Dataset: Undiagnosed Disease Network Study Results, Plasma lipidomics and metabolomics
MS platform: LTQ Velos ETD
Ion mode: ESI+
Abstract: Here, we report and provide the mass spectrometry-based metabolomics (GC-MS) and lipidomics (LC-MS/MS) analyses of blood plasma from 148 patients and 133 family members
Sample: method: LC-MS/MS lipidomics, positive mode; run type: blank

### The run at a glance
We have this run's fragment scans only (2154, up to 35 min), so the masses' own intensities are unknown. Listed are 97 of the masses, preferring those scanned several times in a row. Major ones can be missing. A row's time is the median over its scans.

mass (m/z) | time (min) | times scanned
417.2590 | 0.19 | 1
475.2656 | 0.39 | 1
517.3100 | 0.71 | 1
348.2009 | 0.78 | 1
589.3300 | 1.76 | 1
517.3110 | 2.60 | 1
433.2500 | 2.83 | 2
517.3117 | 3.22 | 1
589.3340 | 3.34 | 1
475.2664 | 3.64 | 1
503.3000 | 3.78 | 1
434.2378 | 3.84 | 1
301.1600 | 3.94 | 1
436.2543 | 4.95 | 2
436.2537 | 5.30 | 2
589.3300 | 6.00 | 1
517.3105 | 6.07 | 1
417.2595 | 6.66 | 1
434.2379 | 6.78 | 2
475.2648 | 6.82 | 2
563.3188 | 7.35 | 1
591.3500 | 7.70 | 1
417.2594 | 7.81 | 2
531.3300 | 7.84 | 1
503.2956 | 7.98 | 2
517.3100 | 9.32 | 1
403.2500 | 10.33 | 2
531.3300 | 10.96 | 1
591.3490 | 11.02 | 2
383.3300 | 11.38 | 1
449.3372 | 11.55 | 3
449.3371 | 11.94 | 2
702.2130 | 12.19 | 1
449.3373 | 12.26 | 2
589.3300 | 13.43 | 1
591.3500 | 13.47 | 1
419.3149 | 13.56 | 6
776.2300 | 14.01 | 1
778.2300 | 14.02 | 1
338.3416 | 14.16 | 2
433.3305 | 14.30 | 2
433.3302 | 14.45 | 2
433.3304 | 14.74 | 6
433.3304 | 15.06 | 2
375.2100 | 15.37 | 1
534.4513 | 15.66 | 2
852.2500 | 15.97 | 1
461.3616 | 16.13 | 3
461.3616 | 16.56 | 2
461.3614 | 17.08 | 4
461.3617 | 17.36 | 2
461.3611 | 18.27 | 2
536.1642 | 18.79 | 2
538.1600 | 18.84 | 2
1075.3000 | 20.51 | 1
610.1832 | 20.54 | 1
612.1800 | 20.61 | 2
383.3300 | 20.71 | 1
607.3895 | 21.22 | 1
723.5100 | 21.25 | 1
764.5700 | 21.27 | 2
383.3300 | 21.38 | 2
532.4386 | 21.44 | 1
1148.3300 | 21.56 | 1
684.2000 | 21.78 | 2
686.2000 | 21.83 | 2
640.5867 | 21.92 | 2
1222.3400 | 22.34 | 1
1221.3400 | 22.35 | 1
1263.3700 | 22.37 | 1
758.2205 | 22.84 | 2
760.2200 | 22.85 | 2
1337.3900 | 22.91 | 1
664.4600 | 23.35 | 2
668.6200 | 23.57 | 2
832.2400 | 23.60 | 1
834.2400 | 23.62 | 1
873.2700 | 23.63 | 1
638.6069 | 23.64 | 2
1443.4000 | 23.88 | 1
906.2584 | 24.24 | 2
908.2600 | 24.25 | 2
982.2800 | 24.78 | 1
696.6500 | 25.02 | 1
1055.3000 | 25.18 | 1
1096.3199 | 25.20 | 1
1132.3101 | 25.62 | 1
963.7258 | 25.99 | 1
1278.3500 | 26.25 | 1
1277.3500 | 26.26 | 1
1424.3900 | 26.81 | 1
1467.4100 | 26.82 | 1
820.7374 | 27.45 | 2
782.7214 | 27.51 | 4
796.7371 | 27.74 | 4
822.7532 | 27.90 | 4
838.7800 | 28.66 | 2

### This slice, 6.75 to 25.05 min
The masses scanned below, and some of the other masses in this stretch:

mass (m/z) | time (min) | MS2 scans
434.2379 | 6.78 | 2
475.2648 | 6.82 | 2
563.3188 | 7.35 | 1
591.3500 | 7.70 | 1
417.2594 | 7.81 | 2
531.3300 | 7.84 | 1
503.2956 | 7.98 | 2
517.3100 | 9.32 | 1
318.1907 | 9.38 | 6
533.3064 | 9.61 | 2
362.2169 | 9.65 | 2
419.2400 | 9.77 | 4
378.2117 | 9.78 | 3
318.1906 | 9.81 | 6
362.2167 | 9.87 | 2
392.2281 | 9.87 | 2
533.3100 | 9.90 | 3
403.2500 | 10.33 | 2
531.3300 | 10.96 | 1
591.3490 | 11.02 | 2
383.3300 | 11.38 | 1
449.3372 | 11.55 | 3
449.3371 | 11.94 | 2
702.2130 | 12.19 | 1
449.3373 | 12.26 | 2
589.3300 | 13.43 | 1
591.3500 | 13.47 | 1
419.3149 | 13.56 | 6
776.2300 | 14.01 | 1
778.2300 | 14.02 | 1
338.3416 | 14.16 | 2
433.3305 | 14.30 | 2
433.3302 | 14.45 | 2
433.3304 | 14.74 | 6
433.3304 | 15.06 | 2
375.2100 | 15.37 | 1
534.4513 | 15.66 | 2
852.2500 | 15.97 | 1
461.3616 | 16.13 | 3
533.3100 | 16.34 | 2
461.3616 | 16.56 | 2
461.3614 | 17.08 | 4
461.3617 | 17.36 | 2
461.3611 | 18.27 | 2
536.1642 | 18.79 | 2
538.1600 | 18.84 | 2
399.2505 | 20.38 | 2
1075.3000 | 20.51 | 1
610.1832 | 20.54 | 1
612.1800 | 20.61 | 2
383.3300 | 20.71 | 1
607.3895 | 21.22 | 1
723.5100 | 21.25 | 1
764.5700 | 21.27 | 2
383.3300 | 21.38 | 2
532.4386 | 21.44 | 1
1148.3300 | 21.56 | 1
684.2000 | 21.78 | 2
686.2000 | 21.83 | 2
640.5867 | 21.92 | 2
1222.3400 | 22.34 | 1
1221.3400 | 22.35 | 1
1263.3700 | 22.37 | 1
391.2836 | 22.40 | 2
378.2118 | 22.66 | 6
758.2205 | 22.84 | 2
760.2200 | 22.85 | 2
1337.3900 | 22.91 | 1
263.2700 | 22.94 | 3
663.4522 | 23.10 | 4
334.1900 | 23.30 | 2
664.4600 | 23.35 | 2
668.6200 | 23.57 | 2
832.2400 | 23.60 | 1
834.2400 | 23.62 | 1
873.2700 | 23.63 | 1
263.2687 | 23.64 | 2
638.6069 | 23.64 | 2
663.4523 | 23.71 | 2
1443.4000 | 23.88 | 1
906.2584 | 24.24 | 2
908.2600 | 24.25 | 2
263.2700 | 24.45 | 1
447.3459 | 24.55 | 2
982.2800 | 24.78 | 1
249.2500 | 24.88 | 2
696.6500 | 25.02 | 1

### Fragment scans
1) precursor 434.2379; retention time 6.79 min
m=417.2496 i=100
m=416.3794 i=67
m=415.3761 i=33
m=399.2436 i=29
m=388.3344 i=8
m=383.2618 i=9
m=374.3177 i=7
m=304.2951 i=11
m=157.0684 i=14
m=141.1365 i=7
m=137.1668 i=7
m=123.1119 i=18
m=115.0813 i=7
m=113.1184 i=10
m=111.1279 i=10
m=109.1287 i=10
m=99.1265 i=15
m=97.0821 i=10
Best ion formula, uncertain: C20H36NO9+. A better scan would help confirm this.

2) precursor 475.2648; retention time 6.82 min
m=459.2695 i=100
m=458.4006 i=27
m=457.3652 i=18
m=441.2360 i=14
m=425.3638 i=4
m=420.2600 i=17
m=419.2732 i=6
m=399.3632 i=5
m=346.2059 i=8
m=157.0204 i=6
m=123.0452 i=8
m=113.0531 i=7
Best ion formula, uncertain: C22H39N2O9+. Another ion of the same compound would help confirm this.

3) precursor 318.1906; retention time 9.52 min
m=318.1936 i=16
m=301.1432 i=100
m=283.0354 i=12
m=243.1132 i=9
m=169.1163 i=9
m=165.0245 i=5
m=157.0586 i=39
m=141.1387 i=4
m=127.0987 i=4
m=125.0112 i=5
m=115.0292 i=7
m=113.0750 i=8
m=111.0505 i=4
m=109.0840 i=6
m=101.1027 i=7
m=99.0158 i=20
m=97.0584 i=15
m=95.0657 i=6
The ion is C15H28NO6+. A better scan would help confirm this. Some main peaks are unassigned, so the spectrum may be mixed.

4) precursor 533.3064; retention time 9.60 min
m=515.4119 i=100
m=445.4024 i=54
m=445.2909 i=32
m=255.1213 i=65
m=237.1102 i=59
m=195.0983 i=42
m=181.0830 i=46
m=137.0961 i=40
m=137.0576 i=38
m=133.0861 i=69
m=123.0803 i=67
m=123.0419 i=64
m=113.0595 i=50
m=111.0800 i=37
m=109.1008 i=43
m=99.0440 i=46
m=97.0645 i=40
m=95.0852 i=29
Small ions: 137.0961 C9H13O+, 133.0861 C6H13O3+, 123.0803 C8H11O+, 113.0595 C6H9O2+, 111.0800 C7H11O+, 109.1008 C8H13+, 99.0440 C5H7O2+, 97.0645 C6H9O+, 95.0852 C7H11+. Commonly read as 133.0861 (polyethylene glycol unit), though other structures fit.

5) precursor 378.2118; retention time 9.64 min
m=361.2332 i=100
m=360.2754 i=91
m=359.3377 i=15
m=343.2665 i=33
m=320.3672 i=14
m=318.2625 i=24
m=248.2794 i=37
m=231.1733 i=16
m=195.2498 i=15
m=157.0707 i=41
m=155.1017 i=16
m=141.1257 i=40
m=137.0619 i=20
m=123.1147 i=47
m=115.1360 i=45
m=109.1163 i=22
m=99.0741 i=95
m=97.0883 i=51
Best ion formula, uncertain: C17H32NO8+. A better scan would help confirm this.

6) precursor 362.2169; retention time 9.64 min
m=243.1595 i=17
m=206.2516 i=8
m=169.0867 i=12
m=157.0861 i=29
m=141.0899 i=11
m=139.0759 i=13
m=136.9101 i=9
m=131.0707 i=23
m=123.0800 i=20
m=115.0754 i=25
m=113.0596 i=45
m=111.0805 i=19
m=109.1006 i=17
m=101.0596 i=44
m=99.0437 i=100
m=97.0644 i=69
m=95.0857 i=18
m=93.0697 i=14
Likely formula C17H28O7 ([M+NH4]+, ion C17H32NO7+). Estimated probability 0.79.
Assigned peaks: 93.0697 = C7H9+ | 95.0857 = C7H11+ | 97.0644 = C6H9O+ | 99.0437 = C5H7O2+ | 101.0596 = C5H9O2+ | 109.1006 = C8H13+ | 111.0805 = C7H11O+ | 113.0596 = C6H9O2+ | 115.0754 = C6H11O2+ | 123.0800 = C8H11O+ | 131.0707 = C6H11O3+ | 139.0759 = C8H11O2+ | 141.0899 = C8H13O2+ | 157.0861 = C8H13O3+ | 243.1595 = C13H23O4+ (C4H9NO3 lost)

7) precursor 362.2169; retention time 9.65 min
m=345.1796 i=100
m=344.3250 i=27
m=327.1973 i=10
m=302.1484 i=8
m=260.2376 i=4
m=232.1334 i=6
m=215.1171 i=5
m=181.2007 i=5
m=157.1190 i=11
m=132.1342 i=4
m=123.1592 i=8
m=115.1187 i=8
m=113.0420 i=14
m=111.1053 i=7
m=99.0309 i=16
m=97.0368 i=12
The ion is C17H32NO7+. A better scan would help confirm this.

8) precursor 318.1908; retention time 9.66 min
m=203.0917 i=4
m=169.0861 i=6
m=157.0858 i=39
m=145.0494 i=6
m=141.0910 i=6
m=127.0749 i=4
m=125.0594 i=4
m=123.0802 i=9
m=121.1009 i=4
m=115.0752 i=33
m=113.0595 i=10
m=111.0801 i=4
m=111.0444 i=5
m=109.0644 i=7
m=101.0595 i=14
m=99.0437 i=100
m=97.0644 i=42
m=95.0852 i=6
Likely formula C15H24O6 ([M+NH4]+, ion C15H28NO6+). Estimated probability 0.87.
Assigned peaks: 95.0852 = C7H11+ | 97.0644 = C6H9O+ | 99.0437 = C5H7O2+ | 101.0595 = C5H9O2+ | 109.0644 = C7H9O+ | 111.0444 = C6H7O2+ | 111.0801 = C7H11O+ | 113.0595 = C6H9O2+ | 115.0752 = C6H11O2+ | 121.1009 = C9H13+ (C6H15NO6 lost) | 123.0802 = C8H11O+ (C7H17NO5 lost) | 125.0594 = C7H9O2+ (C8H19NO4 lost) | 127.0749 = C7H11O2+ (C8H17NO4 lost) | 141.0910 = C8H13O2+ (C7H15NO4 lost) | 145.0494 = C6H9O4+ (C9H19NO2 lost) | 157.0858 = C8H13O3+ (C7H15NO3 lost) | 169.0861 = C9H13O3+ (C6H15NO3 lost) | 203.0917 = C9H15O5+ (C6H13NO lost)
Chance of each structure for C15H24O6 [M+NH4]+: CC=COC1C(C2COC(C)(C)O2)OC2OC(C)(C)OC21: 11% | other: 89%

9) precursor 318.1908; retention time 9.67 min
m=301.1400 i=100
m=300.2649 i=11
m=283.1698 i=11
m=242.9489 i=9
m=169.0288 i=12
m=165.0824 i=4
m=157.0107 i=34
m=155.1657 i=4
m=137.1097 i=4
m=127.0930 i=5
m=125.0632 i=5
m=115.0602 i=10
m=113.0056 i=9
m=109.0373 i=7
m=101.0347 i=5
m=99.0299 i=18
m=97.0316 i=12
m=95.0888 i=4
The ion is C15H28NO6+. A better scan would help confirm this. Some main peaks are unassigned, so the spectrum may be mixed.

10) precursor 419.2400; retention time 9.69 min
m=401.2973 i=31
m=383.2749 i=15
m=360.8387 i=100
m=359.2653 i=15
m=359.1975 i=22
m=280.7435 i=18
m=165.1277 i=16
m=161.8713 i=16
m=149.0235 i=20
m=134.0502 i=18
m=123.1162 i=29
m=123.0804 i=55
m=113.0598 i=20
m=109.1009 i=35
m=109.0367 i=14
Small ions: 123.1162 C9H15+, 123.0804 C8H11O+, 113.0598 C6H9O2+, 109.1009 C8H13+.

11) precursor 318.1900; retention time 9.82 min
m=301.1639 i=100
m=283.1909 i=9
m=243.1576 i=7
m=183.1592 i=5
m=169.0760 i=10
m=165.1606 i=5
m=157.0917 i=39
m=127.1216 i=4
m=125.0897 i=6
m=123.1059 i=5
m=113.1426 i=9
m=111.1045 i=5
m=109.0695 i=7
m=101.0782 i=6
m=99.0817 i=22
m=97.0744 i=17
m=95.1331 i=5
Likely formula C15H24O6 ([M+NH4]+, ion C15H28NO6+). A better scan would help confirm this. Estimated probability 0.87.
Assigned peaks: 301.1639 = C15H25O6+ (NH3 lost)

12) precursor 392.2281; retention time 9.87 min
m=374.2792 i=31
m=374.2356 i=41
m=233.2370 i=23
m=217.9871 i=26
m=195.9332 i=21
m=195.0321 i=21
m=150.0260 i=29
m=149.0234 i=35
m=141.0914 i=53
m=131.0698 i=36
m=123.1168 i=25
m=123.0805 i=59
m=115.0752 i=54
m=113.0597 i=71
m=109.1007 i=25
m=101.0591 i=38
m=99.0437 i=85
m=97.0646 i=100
Best ion formula, uncertain: C18H34NO8+. Estimated probability 0.64.
Assigned peaks: 97.0646 = C6H9O+ | 99.0437 = C5H7O2+ | 101.0591 = C5H9O2+ | 109.1007 = C8H13+ | 113.0597 = C6H9O2+ | 115.0752 = C6H11O2+ | 123.0805 = C8H11O+ | 123.1168 = C9H15+ | 131.0698 = C6H11O3+ | 141.0914 = C8H13O2+ | 149.0234 = C8H5O3+

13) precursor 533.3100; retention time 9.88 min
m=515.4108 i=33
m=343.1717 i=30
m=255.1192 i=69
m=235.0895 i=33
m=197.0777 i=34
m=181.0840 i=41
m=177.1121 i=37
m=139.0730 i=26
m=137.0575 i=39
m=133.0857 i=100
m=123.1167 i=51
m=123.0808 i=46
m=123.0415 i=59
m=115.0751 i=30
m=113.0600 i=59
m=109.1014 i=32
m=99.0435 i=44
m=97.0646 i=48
Best ion formula, uncertain: C30H45O8+. A better scan would help confirm this. Estimated probability 0.74.
Assigned peaks: 97.0646 = C6H9O+ | 99.0435 = C5H7O2+ | 109.1014 = C8H13+ | 113.0600 = C6H9O2+ | 115.0751 = C6H11O2+ | 123.0808 = C8H11O+ | 123.1167 = C9H15+

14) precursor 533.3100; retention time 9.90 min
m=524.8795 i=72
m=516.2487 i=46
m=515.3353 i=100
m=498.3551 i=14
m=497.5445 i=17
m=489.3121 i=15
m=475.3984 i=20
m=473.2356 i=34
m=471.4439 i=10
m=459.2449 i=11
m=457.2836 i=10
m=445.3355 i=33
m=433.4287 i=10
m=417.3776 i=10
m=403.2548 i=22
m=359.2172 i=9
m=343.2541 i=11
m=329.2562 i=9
Best ion formula, uncertain: C30H45O8+. A better scan would help confirm this.

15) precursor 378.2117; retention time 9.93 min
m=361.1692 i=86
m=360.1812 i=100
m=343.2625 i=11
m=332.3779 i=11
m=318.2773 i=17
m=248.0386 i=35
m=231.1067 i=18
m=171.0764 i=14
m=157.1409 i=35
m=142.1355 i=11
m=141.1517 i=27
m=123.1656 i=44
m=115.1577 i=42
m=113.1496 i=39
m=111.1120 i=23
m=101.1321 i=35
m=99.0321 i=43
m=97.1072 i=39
Best ion formula, uncertain: C17H32NO8+. A better scan would help confirm this.

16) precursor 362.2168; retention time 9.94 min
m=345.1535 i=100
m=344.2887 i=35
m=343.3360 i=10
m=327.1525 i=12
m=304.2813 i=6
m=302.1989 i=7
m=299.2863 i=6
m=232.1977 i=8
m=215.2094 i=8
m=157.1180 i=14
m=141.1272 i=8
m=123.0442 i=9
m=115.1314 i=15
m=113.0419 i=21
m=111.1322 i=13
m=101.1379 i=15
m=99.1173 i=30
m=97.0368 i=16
The ion is C17H32NO7+. A better scan would help confirm this.

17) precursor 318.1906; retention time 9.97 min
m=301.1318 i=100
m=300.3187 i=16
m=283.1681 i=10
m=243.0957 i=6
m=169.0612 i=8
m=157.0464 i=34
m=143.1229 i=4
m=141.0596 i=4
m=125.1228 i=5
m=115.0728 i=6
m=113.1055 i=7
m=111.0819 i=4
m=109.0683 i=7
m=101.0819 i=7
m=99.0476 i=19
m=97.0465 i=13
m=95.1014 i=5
The ion is C15H28NO6+. A better scan would help confirm this. Some main peaks are unassigned, so the spectrum may be mixed.

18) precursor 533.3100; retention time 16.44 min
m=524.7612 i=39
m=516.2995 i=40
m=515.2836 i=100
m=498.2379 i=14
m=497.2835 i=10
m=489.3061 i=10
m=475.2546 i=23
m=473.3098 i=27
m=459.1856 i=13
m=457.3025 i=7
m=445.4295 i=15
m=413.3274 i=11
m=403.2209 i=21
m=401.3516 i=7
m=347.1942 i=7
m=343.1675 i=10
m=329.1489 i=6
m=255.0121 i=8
Best ion formula, uncertain: C30H45O8+.

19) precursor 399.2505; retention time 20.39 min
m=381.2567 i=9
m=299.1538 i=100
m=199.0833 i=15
The ion is C18H40O7P+. A better scan would help confirm this. Some main peaks are unassigned, so the spectrum may be mixed.

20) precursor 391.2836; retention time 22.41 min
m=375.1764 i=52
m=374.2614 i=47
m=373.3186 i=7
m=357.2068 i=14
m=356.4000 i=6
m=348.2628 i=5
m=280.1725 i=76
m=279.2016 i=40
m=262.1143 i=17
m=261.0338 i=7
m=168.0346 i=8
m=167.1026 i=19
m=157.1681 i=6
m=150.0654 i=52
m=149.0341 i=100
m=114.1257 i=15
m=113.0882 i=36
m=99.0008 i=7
Best ion formula, uncertain: C24H39O4+. A better scan would help confirm this. Some main peaks are unassigned, so the spectrum may be mixed.

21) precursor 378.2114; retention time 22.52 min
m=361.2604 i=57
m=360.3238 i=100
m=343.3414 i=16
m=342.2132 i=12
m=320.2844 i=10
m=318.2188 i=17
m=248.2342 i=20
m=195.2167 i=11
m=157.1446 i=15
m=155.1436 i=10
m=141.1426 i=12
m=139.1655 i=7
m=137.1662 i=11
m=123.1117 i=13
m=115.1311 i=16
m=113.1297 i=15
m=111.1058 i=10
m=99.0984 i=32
Best ion formula, uncertain: C17H32NO8+. A better scan would help confirm this.

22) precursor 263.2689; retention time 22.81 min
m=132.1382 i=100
Best ion formula, uncertain: C14H35N2O2+. Estimated probability 0.74.
Assigned peaks: 132.1382 = C7H18NO+ (C7H17NO lost)

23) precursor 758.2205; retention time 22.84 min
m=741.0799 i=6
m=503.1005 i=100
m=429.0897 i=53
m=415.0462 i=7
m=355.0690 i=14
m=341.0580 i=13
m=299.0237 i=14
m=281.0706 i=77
Likely siloxane background ion. A better scan would help confirm this. Estimated probability 0.93.

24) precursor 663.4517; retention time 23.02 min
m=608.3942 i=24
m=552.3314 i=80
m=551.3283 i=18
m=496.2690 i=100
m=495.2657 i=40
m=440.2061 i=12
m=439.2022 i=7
Likely Tris(2,4-di-tert-butylphenyl)phosphate, CC(C)(C)c1ccc(OP(=O)(Oc2ccc(C(C)(C)C)cc2C(C)(C)C)Oc2ccc(C(C)(C)C)cc2C(C)(C)C)c(C(C)(C)C)c1 (C42H63O4P, [M+H]+).

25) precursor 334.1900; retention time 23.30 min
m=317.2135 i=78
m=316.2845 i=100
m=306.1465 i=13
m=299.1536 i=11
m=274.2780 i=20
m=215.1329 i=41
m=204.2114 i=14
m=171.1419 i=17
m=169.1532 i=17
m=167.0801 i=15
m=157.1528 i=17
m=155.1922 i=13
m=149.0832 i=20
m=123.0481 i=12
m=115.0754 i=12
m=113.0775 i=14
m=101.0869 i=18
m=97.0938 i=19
Losses from the precursor: H2O + NH3 to 299.1536. Small ions: 115.0754 C6H11O2+.

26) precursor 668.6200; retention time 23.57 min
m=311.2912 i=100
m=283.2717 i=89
Best ion formula, uncertain: C41H82NO5+. A better scan would help confirm this. Some main peaks are unassigned, so the spectrum may be mixed.

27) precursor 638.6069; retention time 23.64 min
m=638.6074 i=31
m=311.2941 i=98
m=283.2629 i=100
Best ion formula, uncertain: C40H80NO4+. Estimated probability 0.85.
Assigned peaks: 283.2629 = C18H35O2+ | 311.2941 = C20H39O2+ | 638.6074 = C40H80NO4+ precursor

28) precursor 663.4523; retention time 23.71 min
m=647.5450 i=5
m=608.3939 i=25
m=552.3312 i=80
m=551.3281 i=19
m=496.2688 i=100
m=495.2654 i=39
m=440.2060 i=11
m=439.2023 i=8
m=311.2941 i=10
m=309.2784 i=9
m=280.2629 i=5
Likely Tris(2,4-di-tert-butylphenyl)phosphate, CC(C)(C)c1ccc(OP(=O)(Oc2ccc(C(C)(C)C)cc2C(C)(C)C)Oc2ccc(C(C)(C)C)cc2C(C)(C)C)c(C(C)(C)C)c1 (C42H63O4P, [M+H]+).

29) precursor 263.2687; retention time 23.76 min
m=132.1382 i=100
Best ion formula, uncertain: C14H35N2O2+. Estimated probability 0.74.
Assigned peaks: 132.1382 = C7H18NO+ (C7H17NO lost)

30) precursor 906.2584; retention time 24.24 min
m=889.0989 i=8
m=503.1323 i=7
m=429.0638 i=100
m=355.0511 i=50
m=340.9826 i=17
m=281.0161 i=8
Likely siloxane background ion. A better scan would help confirm this. Estimated probability 0.93.

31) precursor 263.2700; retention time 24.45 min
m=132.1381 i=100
Best ion formula, uncertain: C14H35N2O2+. Estimated probability 0.74.
Assigned peaks: 132.1381 = C7H18NO+ (C7H17NO lost)

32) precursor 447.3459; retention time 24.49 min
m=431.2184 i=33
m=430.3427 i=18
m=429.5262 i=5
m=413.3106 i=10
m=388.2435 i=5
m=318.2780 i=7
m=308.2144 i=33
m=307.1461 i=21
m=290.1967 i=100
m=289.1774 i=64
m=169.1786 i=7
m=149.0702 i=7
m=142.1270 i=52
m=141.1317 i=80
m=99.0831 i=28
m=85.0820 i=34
Best ion formula, uncertain: C28H47O4+. A better scan would help confirm this. Some main peaks are unassigned, so the spectrum may be mixed.

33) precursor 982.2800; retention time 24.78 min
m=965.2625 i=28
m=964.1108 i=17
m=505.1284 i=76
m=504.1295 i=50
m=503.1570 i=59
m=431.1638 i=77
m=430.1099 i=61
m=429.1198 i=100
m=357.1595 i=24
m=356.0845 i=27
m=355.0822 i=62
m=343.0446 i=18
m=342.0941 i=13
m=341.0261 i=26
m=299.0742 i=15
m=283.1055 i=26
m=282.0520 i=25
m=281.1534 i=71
Best ion formula, uncertain: C43H52NO25+. A better scan would help confirm this. Estimated probability 0.74.
Assigned peaks: 281.1534 = C19H21O2+ | 282.0520 = C16H10O5+• | 283.1055 = C13H17NO6+• | 342.0941 = C15H18O9+• | 343.0446 = C17H11O8+ | 429.1198 = C25H19NO6+• | 430.1099 = C18H22O12+• | 431.1638 = C30H23O3+ | 503.1570 = C28H25NO8+• | 504.1295 = C27H22NO9+ | 505.1284 = C31H21O7+

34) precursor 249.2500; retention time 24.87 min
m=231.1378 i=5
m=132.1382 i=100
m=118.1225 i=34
Not annotated.

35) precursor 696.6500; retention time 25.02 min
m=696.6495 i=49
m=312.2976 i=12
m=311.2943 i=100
Best ion formula, uncertain: C43H86NO5+. A better scan would help confirm this. Estimated probability 0.81.
Assigned peaks: 311.2943 = C20H39O2+ | 696.6495 = C43H86NO5+ precursor
Chance of each structure for C43H86NO5 [M]+: 2-hydroxyethyl-methyl-bis(2-octadecanoyloxyethyl)azanium, CCCCCCCCCCCCCCCCCC(=O)OCC[N+](C)(CCO)CCOC(=O)CCCCCCCCCCCCCCCCC: 24% | other: 76%

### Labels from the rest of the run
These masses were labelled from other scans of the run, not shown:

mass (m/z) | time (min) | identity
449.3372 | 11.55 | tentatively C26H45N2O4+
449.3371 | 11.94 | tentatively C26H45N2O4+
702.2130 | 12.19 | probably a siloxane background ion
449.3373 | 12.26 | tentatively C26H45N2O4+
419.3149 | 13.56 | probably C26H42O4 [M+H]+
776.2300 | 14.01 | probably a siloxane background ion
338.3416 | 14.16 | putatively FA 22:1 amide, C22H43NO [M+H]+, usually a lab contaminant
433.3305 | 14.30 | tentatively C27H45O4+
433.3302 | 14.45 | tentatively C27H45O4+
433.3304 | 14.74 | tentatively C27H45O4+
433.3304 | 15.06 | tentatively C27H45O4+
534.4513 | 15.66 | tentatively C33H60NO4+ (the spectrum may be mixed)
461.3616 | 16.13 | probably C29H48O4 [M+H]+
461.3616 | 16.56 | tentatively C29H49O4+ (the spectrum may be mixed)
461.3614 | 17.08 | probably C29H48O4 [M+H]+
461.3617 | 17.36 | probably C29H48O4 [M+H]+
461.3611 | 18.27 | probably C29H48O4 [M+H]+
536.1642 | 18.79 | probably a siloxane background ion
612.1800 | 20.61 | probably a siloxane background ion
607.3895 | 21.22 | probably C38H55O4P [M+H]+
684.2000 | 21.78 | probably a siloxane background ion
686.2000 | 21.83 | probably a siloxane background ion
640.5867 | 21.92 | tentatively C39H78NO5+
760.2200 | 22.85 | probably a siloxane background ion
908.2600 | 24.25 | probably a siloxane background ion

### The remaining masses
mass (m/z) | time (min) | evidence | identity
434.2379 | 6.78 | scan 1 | tentatively C20H36NO9+
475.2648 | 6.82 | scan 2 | tentatively C22H39N2O9+
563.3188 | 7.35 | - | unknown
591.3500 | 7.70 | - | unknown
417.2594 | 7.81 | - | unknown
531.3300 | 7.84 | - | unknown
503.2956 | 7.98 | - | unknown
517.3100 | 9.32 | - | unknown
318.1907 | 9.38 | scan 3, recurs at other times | probably C15H28NO6+ (the spectrum may be mixed) (perhaps background, or a peak's tail)
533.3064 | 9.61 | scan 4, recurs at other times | unknown (perhaps background, or a peak's tail)
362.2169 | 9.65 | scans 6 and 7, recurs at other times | probably C17H28O7 [M+NH4]+ (perhaps background, or a peak's tail)
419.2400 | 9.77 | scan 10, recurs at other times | unknown (perhaps background, or a peak's tail)
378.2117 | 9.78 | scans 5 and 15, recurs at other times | tentatively C17H32NO8+ (perhaps background, or a peak's tail)
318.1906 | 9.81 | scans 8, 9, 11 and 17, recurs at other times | probably C15H24O6 [M+NH4]+ (perhaps background, or a peak's tail)
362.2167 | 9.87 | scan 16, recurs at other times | probably C17H32NO7+ (perhaps background, or a peak's tail)
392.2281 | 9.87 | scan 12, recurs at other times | tentatively C18H34NO8+ (perhaps background, or a peak's tail)
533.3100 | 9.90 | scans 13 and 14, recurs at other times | tentatively C30H45O8+ (perhaps background, or a peak's tail)
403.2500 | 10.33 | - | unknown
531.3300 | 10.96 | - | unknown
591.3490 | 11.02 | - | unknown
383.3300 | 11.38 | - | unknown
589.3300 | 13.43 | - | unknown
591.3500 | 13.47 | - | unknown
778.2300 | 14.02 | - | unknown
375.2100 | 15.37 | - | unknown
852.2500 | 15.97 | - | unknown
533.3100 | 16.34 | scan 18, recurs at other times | tentatively C30H45O8+ (perhaps background, or a peak's tail)
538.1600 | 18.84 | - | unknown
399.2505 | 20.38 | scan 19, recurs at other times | probably C18H40O7P+ (the spectrum may be mixed) (perhaps background, or a peak's tail)
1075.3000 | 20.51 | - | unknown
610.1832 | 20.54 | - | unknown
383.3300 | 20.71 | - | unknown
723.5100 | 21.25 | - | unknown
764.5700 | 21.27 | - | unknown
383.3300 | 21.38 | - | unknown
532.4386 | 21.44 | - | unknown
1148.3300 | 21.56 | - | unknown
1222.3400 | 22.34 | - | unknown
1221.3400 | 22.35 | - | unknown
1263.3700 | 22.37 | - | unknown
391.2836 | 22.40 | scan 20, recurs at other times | tentatively C24H39O4+ (the spectrum may be mixed) (perhaps background, or a peak's tail)
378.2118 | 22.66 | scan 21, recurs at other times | tentatively C17H32NO8+ (perhaps background, or a peak's tail)
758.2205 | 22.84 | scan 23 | probably a siloxane background ion
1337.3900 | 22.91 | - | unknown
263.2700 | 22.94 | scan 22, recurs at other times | tentatively C14H35N2O2+ (perhaps background, or a peak's tail)
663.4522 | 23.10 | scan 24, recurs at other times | likely Tris(2,4-di-tert-butylphenyl)phosphate, C42H63O4P [M+H]+, usually a lab contaminant (perhaps background, or a peak's tail)
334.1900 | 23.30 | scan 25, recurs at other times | unknown (perhaps background, or a peak's tail)
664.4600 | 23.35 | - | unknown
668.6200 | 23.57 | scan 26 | tentatively C41H82NO5+ (the spectrum may be mixed)
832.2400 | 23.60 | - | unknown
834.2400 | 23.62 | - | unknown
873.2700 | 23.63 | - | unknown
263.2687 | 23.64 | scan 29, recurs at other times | tentatively C14H35N2O2+ (perhaps background, or a peak's tail)
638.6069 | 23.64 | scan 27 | tentatively C40H80NO4+
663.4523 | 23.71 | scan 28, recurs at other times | likely Tris(2,4-di-tert-butylphenyl)phosphate, C42H63O4P [M+H]+, usually a lab contaminant (perhaps background, or a peak's tail)
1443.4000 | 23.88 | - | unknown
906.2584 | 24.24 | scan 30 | probably a siloxane background ion
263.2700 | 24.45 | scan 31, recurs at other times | tentatively C14H35N2O2+ (perhaps background, or a peak's tail)
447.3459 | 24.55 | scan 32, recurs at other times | tentatively C28H47O4+ (the spectrum may be mixed) (perhaps background, or a peak's tail)
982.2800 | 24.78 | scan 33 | tentatively C43H52NO25+
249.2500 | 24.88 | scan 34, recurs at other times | unknown (perhaps background, or a peak's tail)
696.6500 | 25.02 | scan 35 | tentatively C43H86NO5+